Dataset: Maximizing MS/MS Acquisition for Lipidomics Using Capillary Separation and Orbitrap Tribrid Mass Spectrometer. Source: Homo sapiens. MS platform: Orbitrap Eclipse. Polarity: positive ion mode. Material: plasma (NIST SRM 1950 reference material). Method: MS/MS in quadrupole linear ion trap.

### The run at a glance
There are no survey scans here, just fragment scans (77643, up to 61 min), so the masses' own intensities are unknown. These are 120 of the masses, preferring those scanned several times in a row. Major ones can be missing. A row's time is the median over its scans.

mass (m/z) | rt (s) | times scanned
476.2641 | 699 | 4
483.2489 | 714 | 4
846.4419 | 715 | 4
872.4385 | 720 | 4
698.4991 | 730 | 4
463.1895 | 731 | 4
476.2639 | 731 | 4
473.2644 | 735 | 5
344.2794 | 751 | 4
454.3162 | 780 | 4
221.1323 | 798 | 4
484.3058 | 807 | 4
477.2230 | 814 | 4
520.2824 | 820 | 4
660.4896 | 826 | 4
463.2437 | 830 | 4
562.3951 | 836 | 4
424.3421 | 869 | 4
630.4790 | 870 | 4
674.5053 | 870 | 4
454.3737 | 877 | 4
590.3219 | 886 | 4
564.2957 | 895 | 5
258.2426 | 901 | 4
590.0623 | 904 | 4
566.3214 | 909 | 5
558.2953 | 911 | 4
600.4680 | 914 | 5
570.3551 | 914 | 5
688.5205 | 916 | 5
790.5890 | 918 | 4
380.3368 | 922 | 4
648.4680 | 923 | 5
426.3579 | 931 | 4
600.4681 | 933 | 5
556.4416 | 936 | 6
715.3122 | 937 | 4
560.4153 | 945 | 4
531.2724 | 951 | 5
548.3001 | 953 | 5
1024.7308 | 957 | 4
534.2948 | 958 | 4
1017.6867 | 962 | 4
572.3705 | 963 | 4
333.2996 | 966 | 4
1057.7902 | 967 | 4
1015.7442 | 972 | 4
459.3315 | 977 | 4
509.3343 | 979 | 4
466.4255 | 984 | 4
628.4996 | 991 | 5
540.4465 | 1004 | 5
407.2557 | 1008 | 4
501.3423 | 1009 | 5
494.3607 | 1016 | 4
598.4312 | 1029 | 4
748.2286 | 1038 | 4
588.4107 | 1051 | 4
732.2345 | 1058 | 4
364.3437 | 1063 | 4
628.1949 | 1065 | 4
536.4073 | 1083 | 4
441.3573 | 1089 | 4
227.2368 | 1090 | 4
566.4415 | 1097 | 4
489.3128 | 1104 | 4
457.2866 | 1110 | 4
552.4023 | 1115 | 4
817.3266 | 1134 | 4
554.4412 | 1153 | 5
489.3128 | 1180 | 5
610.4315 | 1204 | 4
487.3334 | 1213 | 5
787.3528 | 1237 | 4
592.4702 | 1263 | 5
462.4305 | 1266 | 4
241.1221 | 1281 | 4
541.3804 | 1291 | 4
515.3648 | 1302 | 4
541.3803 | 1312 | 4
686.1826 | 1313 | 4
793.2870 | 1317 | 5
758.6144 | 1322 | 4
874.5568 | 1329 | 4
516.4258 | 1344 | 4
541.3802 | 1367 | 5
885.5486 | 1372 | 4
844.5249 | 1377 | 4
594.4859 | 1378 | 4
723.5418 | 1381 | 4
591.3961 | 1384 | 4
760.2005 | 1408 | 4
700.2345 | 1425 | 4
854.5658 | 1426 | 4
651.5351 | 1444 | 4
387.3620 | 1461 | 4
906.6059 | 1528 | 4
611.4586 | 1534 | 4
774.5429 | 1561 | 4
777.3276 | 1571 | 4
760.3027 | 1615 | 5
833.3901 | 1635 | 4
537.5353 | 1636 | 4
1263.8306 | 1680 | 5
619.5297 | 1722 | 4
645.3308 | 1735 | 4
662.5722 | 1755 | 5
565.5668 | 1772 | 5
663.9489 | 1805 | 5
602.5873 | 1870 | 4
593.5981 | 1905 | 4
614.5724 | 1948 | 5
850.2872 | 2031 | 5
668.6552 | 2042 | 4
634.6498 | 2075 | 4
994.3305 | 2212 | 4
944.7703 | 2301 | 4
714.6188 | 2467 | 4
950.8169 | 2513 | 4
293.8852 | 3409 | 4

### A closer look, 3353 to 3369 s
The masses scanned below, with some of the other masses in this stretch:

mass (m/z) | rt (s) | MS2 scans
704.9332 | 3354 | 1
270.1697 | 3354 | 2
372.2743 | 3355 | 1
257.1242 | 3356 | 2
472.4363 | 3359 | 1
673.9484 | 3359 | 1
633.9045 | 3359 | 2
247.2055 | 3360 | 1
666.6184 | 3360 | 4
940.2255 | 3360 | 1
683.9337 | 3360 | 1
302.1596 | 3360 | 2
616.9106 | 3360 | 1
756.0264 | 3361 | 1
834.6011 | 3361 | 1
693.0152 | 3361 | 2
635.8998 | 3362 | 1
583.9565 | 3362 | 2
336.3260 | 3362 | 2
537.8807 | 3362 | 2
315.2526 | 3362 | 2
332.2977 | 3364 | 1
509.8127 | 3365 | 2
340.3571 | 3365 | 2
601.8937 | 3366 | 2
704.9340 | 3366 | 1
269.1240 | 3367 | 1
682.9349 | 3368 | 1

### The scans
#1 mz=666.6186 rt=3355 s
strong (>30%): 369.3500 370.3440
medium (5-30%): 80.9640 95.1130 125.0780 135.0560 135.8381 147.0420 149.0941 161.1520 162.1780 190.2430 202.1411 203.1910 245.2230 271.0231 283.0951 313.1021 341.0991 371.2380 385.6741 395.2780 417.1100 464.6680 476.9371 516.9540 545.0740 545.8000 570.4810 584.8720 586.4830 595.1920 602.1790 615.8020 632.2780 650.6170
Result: cholesteryl ester; CE 18:2; C45H76O2; [M+NH4]+.
Fragment ions:
  369.3500 = C27H45+

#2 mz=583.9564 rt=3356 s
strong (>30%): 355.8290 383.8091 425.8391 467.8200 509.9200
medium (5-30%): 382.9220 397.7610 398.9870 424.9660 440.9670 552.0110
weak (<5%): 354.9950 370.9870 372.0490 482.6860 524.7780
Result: Reads as inorganic or metal-containing ion.

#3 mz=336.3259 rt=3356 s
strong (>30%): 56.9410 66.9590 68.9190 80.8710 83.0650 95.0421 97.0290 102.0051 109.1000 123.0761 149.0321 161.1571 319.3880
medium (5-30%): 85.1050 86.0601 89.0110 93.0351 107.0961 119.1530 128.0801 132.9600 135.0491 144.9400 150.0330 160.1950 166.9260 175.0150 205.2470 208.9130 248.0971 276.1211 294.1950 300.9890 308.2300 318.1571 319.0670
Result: Ion formula probably C22H42NO+.

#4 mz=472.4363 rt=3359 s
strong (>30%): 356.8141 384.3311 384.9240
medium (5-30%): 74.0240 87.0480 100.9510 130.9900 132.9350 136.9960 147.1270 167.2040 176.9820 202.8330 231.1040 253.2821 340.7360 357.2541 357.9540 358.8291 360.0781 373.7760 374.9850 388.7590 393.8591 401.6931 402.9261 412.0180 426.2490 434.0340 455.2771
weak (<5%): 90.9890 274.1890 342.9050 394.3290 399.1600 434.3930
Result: Ion formula probably C28H58NO4+. Some main peaks are unassigned, so the spectrum may be mixed.

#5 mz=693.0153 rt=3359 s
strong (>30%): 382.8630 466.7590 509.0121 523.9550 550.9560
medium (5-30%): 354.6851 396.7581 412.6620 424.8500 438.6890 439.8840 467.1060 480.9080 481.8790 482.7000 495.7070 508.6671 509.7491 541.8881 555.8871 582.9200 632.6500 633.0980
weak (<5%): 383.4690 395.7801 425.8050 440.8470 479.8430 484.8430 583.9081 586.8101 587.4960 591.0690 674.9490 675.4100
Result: Reads as inorganic or metal-containing ion.

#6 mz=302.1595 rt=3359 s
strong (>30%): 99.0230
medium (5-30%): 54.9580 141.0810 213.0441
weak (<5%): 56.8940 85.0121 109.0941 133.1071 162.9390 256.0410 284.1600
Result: Likely formula C14H20O6 ([M+NH4]+, ion C14H24NO6+). A better scan would help confirm this.

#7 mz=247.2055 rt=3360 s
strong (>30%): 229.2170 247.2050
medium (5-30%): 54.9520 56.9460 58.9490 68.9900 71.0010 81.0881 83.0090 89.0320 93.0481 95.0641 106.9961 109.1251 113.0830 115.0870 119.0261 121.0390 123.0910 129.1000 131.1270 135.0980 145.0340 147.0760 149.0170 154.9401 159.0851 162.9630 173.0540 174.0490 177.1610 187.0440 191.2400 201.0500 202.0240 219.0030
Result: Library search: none. No confident formula.

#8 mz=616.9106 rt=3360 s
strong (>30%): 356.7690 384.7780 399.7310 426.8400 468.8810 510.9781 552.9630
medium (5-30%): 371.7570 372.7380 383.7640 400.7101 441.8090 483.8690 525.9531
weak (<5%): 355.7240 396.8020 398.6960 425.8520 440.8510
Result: Reads as inorganic or metal-containing ion.

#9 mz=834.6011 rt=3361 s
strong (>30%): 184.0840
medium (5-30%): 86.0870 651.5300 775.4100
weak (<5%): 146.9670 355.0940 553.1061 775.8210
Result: Ion formula C48H85NO8P+; adduct and structure open. A better scan would help confirm this. Some main peaks are unassigned, so the spectrum may be mixed.

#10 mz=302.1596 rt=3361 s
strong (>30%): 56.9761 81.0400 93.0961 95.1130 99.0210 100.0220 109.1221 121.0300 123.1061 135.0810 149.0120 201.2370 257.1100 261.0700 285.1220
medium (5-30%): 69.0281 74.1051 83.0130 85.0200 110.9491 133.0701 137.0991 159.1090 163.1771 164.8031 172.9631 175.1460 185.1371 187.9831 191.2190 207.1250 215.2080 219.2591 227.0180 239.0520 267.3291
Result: Ion formula C14H24NO6+; adduct and structure open. A better scan would help confirm this. Some main peaks are unassigned, so the spectrum may be mixed.

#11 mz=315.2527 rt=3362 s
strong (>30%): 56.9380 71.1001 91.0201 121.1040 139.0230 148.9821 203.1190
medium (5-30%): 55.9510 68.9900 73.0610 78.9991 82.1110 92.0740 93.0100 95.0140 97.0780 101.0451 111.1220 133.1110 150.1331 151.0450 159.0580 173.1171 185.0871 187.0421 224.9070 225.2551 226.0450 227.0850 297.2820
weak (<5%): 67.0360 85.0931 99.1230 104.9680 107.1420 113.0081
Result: Ion formula C18H35O4+; adduct and structure open. A better scan would help confirm this. Some main peaks are unassigned, so the spectrum may be mixed.

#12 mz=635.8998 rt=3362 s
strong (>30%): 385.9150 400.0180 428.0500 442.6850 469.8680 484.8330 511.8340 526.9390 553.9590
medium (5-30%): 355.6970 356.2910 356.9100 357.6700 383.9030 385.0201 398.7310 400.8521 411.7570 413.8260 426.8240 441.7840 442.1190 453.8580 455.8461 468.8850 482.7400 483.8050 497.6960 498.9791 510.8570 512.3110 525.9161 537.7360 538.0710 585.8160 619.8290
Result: Reads as inorganic or metal-containing ion.

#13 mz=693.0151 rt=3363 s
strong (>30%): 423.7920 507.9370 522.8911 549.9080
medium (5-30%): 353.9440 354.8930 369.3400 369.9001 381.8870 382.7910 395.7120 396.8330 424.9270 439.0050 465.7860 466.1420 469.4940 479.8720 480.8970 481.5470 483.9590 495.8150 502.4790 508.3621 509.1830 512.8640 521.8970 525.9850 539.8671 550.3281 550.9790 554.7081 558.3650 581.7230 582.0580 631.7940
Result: Reads as inorganic or metal-containing ion.

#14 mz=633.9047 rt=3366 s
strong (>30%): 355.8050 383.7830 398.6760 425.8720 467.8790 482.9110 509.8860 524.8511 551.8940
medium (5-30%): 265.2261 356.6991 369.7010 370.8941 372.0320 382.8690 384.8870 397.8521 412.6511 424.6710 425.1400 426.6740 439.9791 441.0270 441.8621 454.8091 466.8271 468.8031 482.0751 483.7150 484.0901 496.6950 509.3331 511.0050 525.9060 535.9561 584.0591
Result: Reads as inorganic or metal-containing ion.

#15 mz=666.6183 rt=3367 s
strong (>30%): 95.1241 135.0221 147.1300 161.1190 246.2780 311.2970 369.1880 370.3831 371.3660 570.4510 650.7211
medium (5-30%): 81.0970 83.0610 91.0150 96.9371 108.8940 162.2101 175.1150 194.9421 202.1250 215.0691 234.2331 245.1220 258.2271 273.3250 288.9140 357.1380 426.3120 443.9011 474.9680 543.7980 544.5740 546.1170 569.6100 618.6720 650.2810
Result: Ion formula C45H80NO2+; adduct and structure open. A better scan would help confirm this. Some main peaks are unassigned, so the spectrum may be mixed.

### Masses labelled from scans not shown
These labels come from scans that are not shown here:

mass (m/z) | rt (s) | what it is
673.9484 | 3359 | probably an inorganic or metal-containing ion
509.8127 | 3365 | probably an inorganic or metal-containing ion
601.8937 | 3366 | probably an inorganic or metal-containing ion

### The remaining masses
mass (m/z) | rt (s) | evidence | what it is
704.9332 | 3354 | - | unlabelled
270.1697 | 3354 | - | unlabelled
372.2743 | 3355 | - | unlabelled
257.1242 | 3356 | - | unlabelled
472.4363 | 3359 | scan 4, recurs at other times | tentatively C28H58NO4+ (the spectrum may be mixed) (perhaps background, or a peak's tail)
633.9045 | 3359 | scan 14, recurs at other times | probably an inorganic or metal-containing ion (perhaps background, or a peak's tail)
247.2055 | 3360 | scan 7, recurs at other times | unlabelled (perhaps background, or a peak's tail)
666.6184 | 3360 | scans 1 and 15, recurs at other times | CE 18:2, C45H76O2 [M+NH4]+ (perhaps background, or a peak's tail)
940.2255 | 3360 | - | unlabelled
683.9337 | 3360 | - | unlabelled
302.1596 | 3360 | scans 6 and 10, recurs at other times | probably C14H20O6 [M+NH4]+ (perhaps background, or a peak's tail)
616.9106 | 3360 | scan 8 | probably an inorganic or metal-containing ion
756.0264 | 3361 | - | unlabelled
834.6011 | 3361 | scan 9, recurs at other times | probably C48H85NO8P+ (the spectrum may be mixed) (perhaps background, or a peak's tail)
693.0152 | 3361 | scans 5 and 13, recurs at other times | probably an inorganic or metal-containing ion (perhaps background, or a peak's tail)
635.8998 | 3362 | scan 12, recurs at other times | probably an inorganic or metal-containing ion (perhaps background, or a peak's tail)
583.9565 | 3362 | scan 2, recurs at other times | probably an inorganic or metal-containing ion (perhaps background, or a peak's tail)
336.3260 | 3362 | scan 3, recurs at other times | tentatively C22H42NO+ (perhaps background, or a peak's tail)
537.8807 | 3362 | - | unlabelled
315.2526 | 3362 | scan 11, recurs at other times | probably C18H35O4+ (the spectrum may be mixed) (perhaps background, or a peak's tail)
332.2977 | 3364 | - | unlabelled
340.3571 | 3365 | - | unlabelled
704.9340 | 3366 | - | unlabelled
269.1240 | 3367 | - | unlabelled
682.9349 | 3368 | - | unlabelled